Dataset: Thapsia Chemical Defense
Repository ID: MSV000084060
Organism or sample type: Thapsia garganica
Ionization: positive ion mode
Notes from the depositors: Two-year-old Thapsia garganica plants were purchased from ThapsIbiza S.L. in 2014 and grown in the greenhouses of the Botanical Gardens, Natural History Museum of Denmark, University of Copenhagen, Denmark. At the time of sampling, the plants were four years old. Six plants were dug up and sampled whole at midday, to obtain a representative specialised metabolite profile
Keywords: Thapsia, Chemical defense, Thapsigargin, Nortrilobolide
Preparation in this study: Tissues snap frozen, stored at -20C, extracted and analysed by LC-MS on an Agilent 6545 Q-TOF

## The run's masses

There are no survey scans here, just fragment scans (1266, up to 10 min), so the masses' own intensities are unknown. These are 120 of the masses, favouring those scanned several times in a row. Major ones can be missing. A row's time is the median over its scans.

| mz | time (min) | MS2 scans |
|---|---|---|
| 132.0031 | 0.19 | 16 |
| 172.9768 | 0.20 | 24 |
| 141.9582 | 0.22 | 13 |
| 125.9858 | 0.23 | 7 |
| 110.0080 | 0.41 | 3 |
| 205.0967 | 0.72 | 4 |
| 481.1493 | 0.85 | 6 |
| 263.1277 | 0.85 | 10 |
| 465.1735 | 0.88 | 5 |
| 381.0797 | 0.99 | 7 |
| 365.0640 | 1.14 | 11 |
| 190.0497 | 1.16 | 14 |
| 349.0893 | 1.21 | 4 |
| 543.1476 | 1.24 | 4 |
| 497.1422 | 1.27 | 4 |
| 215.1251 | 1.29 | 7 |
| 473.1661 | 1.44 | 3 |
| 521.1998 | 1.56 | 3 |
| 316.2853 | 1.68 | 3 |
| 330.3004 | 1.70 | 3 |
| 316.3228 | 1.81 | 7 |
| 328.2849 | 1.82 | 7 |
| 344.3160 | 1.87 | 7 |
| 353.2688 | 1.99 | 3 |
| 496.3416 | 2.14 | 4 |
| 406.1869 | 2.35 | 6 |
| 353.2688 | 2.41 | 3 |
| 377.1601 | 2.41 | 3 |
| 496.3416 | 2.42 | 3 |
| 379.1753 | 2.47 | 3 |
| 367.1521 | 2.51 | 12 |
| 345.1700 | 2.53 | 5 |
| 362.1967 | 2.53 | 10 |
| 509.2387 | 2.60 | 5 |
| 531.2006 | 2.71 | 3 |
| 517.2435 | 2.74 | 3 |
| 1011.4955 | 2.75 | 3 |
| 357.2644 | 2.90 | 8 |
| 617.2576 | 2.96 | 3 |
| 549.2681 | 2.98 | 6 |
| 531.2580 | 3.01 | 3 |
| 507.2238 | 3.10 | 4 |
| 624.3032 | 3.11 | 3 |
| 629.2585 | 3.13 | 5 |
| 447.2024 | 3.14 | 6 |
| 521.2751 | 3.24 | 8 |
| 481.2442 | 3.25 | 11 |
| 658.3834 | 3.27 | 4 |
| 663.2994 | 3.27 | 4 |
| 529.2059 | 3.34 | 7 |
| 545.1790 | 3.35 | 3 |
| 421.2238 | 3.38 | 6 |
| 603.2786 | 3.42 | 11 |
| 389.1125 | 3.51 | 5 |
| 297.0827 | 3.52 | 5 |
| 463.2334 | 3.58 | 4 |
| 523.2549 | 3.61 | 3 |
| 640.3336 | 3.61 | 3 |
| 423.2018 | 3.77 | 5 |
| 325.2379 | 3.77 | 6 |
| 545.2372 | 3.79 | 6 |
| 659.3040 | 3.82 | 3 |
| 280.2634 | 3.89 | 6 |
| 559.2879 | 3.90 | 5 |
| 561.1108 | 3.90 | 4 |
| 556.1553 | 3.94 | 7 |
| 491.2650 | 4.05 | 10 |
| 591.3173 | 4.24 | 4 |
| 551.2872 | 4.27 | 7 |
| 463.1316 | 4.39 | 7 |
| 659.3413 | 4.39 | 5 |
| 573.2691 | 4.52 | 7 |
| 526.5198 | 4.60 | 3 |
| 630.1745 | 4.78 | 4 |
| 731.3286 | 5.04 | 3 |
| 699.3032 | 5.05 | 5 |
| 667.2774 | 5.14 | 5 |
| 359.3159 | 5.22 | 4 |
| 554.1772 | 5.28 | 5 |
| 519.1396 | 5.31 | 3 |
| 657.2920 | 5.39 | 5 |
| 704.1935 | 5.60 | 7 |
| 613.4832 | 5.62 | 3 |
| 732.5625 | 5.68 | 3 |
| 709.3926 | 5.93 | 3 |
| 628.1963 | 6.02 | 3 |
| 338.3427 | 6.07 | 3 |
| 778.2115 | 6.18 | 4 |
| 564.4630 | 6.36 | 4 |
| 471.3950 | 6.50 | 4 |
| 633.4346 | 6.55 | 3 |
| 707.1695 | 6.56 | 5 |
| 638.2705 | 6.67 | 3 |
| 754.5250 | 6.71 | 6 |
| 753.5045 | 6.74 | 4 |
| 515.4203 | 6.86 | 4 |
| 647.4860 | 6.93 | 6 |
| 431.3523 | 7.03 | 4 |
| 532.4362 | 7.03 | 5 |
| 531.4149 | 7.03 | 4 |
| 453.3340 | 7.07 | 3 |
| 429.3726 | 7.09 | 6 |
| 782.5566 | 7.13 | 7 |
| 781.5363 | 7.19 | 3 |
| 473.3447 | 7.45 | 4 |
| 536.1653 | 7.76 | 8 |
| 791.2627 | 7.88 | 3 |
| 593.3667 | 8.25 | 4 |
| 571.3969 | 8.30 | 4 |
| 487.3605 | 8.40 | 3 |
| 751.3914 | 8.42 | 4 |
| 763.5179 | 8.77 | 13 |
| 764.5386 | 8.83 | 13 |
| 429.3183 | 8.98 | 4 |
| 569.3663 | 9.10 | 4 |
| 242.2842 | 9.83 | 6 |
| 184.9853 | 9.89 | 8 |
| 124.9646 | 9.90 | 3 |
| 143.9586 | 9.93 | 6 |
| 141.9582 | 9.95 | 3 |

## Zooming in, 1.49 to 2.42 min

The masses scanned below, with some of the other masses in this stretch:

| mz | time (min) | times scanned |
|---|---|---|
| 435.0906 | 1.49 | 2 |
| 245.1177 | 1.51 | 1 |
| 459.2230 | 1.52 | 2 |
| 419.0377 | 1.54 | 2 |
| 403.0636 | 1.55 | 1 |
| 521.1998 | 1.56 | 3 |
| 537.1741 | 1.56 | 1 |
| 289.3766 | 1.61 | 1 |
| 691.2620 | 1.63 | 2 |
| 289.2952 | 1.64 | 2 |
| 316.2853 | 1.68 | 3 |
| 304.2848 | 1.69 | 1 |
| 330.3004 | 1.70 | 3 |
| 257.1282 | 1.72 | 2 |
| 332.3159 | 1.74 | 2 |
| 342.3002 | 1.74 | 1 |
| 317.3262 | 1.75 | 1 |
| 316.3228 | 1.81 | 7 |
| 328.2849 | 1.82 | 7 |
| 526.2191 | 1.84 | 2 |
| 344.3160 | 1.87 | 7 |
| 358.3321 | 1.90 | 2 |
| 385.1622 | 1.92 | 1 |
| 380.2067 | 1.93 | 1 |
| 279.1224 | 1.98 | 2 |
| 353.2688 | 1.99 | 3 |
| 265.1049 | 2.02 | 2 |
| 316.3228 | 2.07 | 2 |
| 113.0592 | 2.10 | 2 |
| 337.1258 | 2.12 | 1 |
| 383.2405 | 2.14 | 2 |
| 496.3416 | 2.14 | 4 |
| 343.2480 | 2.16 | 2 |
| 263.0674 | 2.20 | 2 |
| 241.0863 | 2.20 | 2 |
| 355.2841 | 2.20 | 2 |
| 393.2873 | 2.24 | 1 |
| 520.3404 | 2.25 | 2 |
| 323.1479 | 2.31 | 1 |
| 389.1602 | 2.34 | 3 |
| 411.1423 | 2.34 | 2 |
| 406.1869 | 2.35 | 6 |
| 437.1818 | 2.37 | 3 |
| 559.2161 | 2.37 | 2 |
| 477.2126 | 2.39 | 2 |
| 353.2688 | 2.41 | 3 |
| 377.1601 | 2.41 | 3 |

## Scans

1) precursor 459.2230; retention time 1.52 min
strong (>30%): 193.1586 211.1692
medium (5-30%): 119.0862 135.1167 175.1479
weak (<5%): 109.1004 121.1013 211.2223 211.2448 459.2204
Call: Tentatively CC1=CC(=O)CC(C)(C)C1CCC(C)OC1OC(COC(=O)CC(=O)O)C(O)C(O)C1O or a related isomer (C22H34O10, [M+H]+). Confidence 0.66. Class: Fatty Acyls.
Annotated peaks: 109.1004 = C8H13+; 119.0862 = C9H11+; 135.1167 = C10H15+; 175.1479 = C13H19+; 193.1586 = C13H21O+; 211.1692 = C13H23O2+; 459.2204 = C22H35O10+ precursor

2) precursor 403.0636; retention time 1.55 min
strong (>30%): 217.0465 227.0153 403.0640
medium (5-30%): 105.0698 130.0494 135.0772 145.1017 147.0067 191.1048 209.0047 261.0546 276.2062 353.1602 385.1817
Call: Likely formula C17H16O10 ([M+Na]+, ion C17H16NaO10+). This scan alone may not settle the call. Confidence 0.91.
Annotated peaks: 105.0698 = C8H9+; 145.1017 = C11H13+; 209.0047 = C7H6NaO6+; 217.0465 = C10H10NaO4+; 227.0153 = C7H8NaO7+; 403.0640 = C17H16NaO10+ precursor

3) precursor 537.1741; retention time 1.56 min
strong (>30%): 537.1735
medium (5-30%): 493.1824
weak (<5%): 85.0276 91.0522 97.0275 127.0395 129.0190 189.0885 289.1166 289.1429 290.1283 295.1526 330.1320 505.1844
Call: Neutral losses: CO2 to 493.1824. Low-mass fragments fit 129.0190 C5H5O4+, 85.0276 C4H5O2+. No formula scored well. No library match.

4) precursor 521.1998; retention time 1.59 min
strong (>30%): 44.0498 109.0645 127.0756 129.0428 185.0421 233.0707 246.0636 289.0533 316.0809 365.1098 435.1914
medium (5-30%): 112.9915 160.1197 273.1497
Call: Tentative composition C24H34NaO11+. This scan alone may not settle the call.

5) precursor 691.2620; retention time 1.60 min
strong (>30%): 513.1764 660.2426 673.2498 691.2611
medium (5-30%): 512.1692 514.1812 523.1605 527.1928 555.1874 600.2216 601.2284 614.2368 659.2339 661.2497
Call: Neutral losses: H2O to 673.2498, CH2O to 661.2497, CH4O to 659.2339. Tentative formulas, best first: C34H43O15+ 0.74. Top candidate: [M+H]+ of C34H42O15. Under C34H43O15+: assigned ions: 673.2498 C34H41O14+, 661.2497 C33H41O14+, 659.2339 C33H39O14+, 601.2284 C31H37O12+, 555.1874 C29H31O11+, 523.1605 C21H31O15+. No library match.

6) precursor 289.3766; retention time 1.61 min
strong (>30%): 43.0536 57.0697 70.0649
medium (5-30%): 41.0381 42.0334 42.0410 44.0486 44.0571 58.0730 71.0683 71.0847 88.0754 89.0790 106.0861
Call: Low-mass fragments fit 88.0754 C4H10NO+, 71.0847 C5H11+, 70.0649 C4H8N+, 57.0697 C4H9+, 44.0486 C2H6N+, 43.0536 C3H7+, 42.0334 C2H4N+, 41.0381 C3H5+. Often a marker: 70.0649 (proline immonium); isomers are possible. No formula scored well. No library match.

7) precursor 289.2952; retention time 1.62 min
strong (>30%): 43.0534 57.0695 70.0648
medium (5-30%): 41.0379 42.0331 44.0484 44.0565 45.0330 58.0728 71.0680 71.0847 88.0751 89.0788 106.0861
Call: Low-mass fragments fit 88.0751 C4H10NO+, 71.0847 C5H11+, 70.0648 C4H8N+, 57.0695 C4H9+, 45.0330 C2H5O+, 44.0484 C2H6N+, 43.0534 C3H7+, 42.0331 C2H4N+, 41.0379 C3H5+. Often a marker: 70.0648 (proline immonium); isomers are possible. No formula scored well. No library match.

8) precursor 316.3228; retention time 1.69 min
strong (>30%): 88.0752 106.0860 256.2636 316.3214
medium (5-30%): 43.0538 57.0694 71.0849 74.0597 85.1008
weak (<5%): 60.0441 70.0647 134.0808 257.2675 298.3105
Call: Likely formula C19H41NO2 ([M+H]+, ion C19H42NO2+). Confidence 0.86. Class: Organonitrogen compounds.
Annotated peaks: 43.0538 = C3H7+; 57.0694 = C4H9+; 70.0647 = C4H8N+; 71.0849 = C5H11+; 74.0597 = C3H8NO+; 85.1008 = C6H13+; 88.0752 = C4H10NO+; 106.0860 = C4H12NO2+; 256.2636 = C16H34NO+ (C3H8O lost); 316.3214 = C19H42NO2+ precursor

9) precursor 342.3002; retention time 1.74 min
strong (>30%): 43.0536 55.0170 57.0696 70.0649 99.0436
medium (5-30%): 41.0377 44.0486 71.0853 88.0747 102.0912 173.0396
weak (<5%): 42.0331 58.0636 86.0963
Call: Likely formula C20H39NO3 ([M+H]+, ion C20H40NO3+). Confidence 0.92.
Annotated peaks: 41.0377 = C3H5+; 43.0536 = C3H7+; 44.0486 = C2H6N+; 55.0170 = C3H3O+; 57.0696 = C4H9+; 70.0649 = C4H8N+; 71.0853 = C5H11+; 88.0747 = C4H10NO+; 99.0436 = C5H7O2+; 102.0912 = C5H12NO+

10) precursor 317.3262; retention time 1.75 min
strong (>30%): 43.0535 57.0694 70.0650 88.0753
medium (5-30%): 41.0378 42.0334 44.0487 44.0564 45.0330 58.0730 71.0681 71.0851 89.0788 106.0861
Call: Tentative composition C19H42NO2+. The selected precursor is its M+1 isotope peak. Confidence 0.81.

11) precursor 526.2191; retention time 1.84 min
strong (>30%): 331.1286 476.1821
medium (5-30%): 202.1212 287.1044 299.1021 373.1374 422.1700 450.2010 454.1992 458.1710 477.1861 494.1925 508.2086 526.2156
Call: Tentative composition C27H32N3O8+. Confidence 0.59.
Annotated peaks: 202.1212 = C13H16NO+; 299.1021 = C16H15N2O4+; 331.1286 = C17H19N2O5+; 373.1374 = C19H21N2O6+; 422.1700 = C23H24N3O5+; 450.2010 = C25H28N3O5+ (C2H4O3 lost); 454.1992 = C24H28N3O6+ (C3H4O2 lost); 458.1710 = C26H24N3O5+; 476.1821 = C26H26N3O6+; 494.1925 = C26H28N3O7+ (CH4O lost); 508.2086 = C27H30N3O7+ (H2O lost); 526.2156 = C27H32N3O8+ precursor

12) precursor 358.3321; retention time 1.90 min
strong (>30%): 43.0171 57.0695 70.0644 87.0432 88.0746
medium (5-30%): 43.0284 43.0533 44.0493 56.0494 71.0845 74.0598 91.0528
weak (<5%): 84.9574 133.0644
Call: Likely formula C21H43NO3 ([M+H]+, ion C21H44NO3+). Confidence 0.74.
Annotated peaks: 43.0171 = C2H3O+; 43.0533 = C3H7+; 44.0493 = C2H6N+; 56.0494 = C3H6N+; 57.0695 = C4H9+; 70.0644 = C4H8N+; 71.0845 = C5H11+; 74.0598 = C3H8NO+; 87.0432 = C4H7O2+; 88.0746 = C4H10NO+; 91.0528 = C7H7+

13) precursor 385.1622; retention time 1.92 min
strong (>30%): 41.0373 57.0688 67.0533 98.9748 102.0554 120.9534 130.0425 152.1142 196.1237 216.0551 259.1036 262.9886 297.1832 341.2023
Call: Tentative composition C20H26NaO6+. This scan alone may not settle the call. Much of the strong signal is not assigned to this ion.

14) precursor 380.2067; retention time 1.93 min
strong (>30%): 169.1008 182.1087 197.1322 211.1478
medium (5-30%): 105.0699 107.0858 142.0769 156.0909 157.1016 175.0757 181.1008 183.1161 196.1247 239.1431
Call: Tentative composition C20H30NO6+. Confidence 0.56.
Annotated peaks: 105.0699 = C8H9+; 107.0858 = C8H11+; 157.1016 = C12H13+; 169.1008 = C13H13+; 175.0757 = C11H11O2+; 181.1008 = C14H13+; 182.1087 = C14H14+•; 183.1161 = C14H15+; 196.1247 = C15H16+•; 197.1322 = C15H17+; 211.1478 = C16H19+; 239.1431 = C17H19O+

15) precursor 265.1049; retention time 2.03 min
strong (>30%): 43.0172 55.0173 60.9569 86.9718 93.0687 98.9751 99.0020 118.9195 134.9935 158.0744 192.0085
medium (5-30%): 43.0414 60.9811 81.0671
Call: Tentative composition C12H18NaO5+. This scan alone may not settle the call. Much of the strong signal is not assigned to this ion.

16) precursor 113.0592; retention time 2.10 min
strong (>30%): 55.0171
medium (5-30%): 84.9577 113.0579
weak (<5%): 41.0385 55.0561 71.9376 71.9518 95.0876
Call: Likely formula C6H8O2 ([M+H]+, ion C6H9O2+). This scan alone may not settle the call. Confidence 0.73.
Annotated peaks: 55.0171 = C3H3O+ (C3H6O lost)

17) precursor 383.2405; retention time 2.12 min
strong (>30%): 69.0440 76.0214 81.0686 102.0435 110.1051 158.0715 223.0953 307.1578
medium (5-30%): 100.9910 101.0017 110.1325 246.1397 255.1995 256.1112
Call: Composition C19H36NaO6+; not identified further. This ion alone may not settle the call. Much of the strong signal is not assigned to this ion.

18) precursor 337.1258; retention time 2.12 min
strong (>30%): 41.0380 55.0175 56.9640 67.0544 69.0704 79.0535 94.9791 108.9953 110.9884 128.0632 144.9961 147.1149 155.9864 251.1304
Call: Tentative composition C15H22NaO7+. This scan alone may not settle the call. Much of the strong signal is not assigned to this ion.

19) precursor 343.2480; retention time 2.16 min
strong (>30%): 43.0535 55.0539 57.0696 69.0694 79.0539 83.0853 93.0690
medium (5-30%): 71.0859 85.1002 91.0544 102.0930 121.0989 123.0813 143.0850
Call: Tentative composition C19H35O5+. Confidence 0.58.
Annotated peaks: 43.0535 = C3H7+; 55.0539 = C4H7+; 57.0696 = C4H9+; 69.0694 = C5H9+; 71.0859 = C5H11+; 79.0539 = C6H7+; 83.0853 = C6H11+; 85.1002 = C6H13+; 91.0544 = C7H7+; 93.0690 = C7H9+; 123.0813 = C8H11O+; 143.0850 = C11H11+

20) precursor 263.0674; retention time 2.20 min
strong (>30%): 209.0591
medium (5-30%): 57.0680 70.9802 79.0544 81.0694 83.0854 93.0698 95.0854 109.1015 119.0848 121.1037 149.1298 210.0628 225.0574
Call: [M+Na]+ of C15H12O3; best candidate, uncertain: Methyl 2-benzoylbenzoate, COC(=O)c1ccccc1C(=O)c1ccccc1. Confidence 0.55. Class: Benzene and substituted derivatives. This scan alone may not settle the call.
Annotated peaks: 79.0544 = C6H7+; 93.0698 = C7H9+; 209.0591 = C14H9O2+ (CH3NaO lost)
Possible structures for C15H12O3 [M+Na]+ (probability): Methyl 2-benzoylbenzoate, COC(=O)c1ccccc1C(=O)c1ccccc1 55%; not listed 45%

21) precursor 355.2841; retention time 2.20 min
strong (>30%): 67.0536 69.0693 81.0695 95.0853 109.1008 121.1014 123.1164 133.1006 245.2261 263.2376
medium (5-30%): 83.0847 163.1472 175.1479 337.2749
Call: Likely formula C21H38O4 ([M+H]+, ion C21H39O4+). Confidence 0.96.
Annotated peaks: 67.0536 = C5H7+; 69.0693 = C5H9+; 81.0695 = C6H9+; 83.0847 = C6H11+; 95.0853 = C7H11+; 109.1008 = C8H13+; 121.1014 = C9H13+; 123.1164 = C9H15+; 133.1006 = C10H13+; 163.1472 = C12H19+; 175.1479 = C13H19+; 245.2261 = C18H29+; 263.2376 = C18H31O+ (C3H8O3 lost); 337.2749 = C21H37O3+ (H2O lost)

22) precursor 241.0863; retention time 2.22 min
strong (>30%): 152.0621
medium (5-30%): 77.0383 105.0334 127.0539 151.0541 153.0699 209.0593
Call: Comes out with scan 20, and the two masses fit one molecule, C15H12O3, as [M+Na]+ there and [M+H]+ here. Methyl 2-benzoylbenzoate, C15H12O3, [M+H]+, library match (level 2). SMILES COC(=O)c1ccccc1C(=O)c1ccccc1.
Annotated peaks: 77.0383 = C6H5+ phenyl; 105.0334 = C7H5O+ benzoyl; 127.0539 = C10H7+; 151.0541 = C12H7+ (C3H6O3 lost); 152.0621 = C12H8+•; 153.0699 = C12H9+ (C3H4O3 lost); 209.0593 = C14H9O2+ (CH4O lost)

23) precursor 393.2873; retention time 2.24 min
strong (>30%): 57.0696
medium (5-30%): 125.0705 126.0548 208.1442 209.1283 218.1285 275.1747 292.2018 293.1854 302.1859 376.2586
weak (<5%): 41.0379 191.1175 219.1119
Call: Likely CC(C)(C)C(=O)Nc1cc(NC(=O)C(C)(C)C)cc(NC(=O)C(C)(C)C)c1 (C21H33N3O3, [M+NH4]+). Confidence 0.71.
Annotated peaks: 57.0696 = C4H9+ (*C(C)(C)C); 125.0705 = C6H9N2O+; 126.0548 = C6H8NO2+; 208.1442 = C11H18N3O+; 209.1283 = C11H17N2O2+; 218.1285 = C12H16N3O+; 275.1747 = C16H23N2O2+ (*c1cc(NC(=O)C(C)(C)C)cc(NC(=O)C(C)(C)C)c1); 292.2018 = C16H26N3O2+ (*Nc1cc(NC(=O)C(C)(C)C)cc(NC(=O)C(C)(C)C)c1); 293.1854 = C16H25N2O3+; 302.1859 = C19H26O3+•; 376.2586 = C21H34N3O3+ (NH3 lost)
Possible structures for C21H33N3O3 [M+NH4]+ (probability): CC(C)(C)C(=O)Nc1cc(NC(=O)C(C)(C)C)cc(NC(=O)C(C)(C)C)c1 71%; CC(C)(C)C(=O)Nc1cccc(NC(=O)C(C)(C)C)c1NC(=O)C(C)(C)C 4%; not listed 25%

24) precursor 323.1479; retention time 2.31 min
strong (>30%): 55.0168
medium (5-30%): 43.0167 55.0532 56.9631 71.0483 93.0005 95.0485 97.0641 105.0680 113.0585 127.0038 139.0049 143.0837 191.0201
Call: Tentative composition C15H24NaO6+. This scan alone may not settle the call. Confidence 0.75.
Annotated peaks: 43.0167 = C2H3O+; 55.0168 = C3H3O+; 55.0532 = C4H7+; 71.0483 = C4H7O+; 95.0485 = C6H7O+; 97.0641 = C6H9O+; 113.0585 = C6H9O2+
Possible structures for C15H24O6 [M+Na]+ (probability): 2-[2-(2-prop-2-enoyloxypropoxy)propoxy]propyl prop-2-enoate, C=CC(=O)OCC(C)OCC(C)OCC(C)OC(=O)C=C 22%; C=CC(=O)OC(C)COCC(C)OCC(C)OC(=O)C=C 4%; C=CC(=O)OCCOCC(C)(C)COCCOC(=O)C=C 3%; not listed 71%

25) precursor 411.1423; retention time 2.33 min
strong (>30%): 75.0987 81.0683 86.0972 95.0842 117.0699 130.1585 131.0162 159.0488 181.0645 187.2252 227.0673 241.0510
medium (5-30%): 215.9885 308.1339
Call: Low-mass fragments fit 130.1585 C8H20N+, 117.0699 C9H9+, 86.0972 C5H12N+. Often a marker: 86.0972 (leucine or isoleucine immonium); isomers are possible. No formula scored well. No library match.

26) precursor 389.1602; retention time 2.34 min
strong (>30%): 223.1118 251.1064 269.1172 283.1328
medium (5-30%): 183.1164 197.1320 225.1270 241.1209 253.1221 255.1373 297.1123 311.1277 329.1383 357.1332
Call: Likely calcium adduct ion: CaC18H27N3O4+. Confidence 0.80.

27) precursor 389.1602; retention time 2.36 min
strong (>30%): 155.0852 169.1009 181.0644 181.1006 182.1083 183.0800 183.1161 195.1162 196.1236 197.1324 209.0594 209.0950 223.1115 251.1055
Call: Likely calcium adduct ion: CaC18H27N3O4+. Confidence 0.66.

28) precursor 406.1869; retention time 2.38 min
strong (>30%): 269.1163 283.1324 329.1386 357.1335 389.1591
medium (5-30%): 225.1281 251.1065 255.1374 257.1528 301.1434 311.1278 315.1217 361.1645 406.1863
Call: Tentative composition C21H28NO7+. Confidence 0.63.
Annotated peaks: 225.1281 = C16H17O+; 255.1374 = C17H19O2+; 257.1528 = C17H21O2+; 269.1163 = C17H17O3+; 283.1324 = C18H19O3+; 301.1434 = C18H21O4+; 311.1278 = C19H19O4+; 315.1217 = C18H19O5+ (C3H9NO2 lost); 329.1386 = C19H21O5+ (C2H7NO2 lost); 357.1335 = C20H21O6+; 361.1645 = C20H25O6+ (CH3NO lost); 389.1591 = C21H25O7+ (NH3 lost); 406.1863 = C21H28NO7+ precursor
Possible structures for C21H24O7 [M+NH4]+ (probability): Basiliolide B, C=CC1(C)CCC2C(C)(C(=O)OC)C3C=C4C=C(OC)OC(=O)C1C42OC3=O 29%; COC(=O)C1C2C3(CCC(OC(C)=O)C2(C)C(=O)O3)C2=CCC3CC21CC3=O 13%; not listed 58%

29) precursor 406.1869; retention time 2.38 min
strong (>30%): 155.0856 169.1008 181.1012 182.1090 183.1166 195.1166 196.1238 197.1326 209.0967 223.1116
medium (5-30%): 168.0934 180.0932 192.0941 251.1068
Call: Likely calcium adduct ion: CaC17H34O8+. Confidence 0.76.

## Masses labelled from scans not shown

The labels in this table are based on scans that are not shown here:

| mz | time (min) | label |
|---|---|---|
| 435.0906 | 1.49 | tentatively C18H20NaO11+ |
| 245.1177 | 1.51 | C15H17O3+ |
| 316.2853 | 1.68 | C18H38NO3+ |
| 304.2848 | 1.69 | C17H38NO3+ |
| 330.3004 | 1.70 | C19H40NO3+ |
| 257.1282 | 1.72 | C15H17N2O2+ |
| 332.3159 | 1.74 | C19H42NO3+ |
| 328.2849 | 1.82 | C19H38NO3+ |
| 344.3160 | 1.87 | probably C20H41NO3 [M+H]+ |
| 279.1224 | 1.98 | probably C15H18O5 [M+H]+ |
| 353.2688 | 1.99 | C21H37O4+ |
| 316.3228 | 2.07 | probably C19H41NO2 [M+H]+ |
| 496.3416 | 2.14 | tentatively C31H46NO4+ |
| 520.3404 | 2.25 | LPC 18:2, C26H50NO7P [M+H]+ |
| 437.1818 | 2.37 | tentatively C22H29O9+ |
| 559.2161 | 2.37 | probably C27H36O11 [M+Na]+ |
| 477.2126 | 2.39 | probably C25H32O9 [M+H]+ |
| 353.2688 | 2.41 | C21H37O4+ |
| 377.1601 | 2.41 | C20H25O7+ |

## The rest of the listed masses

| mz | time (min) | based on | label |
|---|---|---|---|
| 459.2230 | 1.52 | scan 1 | tentatively CC1=CC(=O)CC(C)(C)C1CCC(C)OC1OC(COC(=O)CC(=O)O)C(O)C(O)C1O or an isomer, C22H34O10 [M+H]+ |
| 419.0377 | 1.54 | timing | probably [M+K]+ of the molecule that gives 403.0636 (C17H16O10) |
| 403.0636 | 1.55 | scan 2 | probably C17H16O10 [M+Na]+ |
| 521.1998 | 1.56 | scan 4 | tentatively C24H34NaO11+ |
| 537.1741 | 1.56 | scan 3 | unknown |
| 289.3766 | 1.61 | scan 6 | unknown |
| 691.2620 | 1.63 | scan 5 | unknown |
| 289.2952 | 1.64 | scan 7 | unknown |
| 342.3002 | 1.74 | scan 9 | probably C20H39NO3 [M+H]+ |
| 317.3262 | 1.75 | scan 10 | perhaps an isotope peak of C19H42NO2+ |
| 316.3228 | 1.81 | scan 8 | probably C19H41NO2 [M+H]+ |
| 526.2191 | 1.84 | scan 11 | tentatively C27H32N3O8+ |
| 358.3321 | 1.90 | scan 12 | probably C21H43NO3 [M+H]+ |
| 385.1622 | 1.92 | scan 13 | tentatively C20H26NaO6+ (the spectrum may be mixed) |
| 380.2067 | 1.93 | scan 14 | tentatively C20H30NO6+ |
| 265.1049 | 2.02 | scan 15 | tentatively C12H18NaO5+ (the spectrum may be mixed) |
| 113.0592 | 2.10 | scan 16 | probably C6H8O2 [M+H]+ |
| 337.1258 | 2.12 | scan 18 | tentatively C15H22NaO7+ (the spectrum may be mixed) |
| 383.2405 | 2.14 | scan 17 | probably C19H36NaO6+ (the spectrum may be mixed) |
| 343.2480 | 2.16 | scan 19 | tentatively C19H35O5+ |
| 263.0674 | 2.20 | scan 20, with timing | probably [M+Na]+ of the molecule that gives 241.0863 (putatively Methyl 2-benzoylbenzoate), usually a lab contaminant |
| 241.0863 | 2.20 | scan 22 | putatively Methyl 2-benzoylbenzoate, C15H12O3 [M+H]+, usually a lab contaminant |
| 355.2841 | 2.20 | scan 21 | probably C21H38O4 [M+H]+ |
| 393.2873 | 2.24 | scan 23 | likely CC(C)(C)C(=O)Nc1cc(NC(=O)C(C)(C)C)cc(NC(=O)C(C)(C)C)c1, C21H33N3O3 [M+NH4]+, usually a lab contaminant |
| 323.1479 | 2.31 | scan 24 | tentatively C15H24NaO6+ |
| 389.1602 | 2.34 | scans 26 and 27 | probably a calcium adduct ion |
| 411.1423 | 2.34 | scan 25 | unknown |
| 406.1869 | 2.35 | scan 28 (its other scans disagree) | tentatively C21H28NO7+ |

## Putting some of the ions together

- At 1.55 min, 2 masses probably come from one molecule, C17H16O10: 403.0636 [M+Na]+ and 419.0377 [M+K]+.
- At 2.20 min, 2 masses probably come from one molecule, putatively Methyl 2-benzoylbenzoate (C15H12O3), usually a lab contaminant: 241.0863 [M+H]+ and 263.0674 [M+Na]+.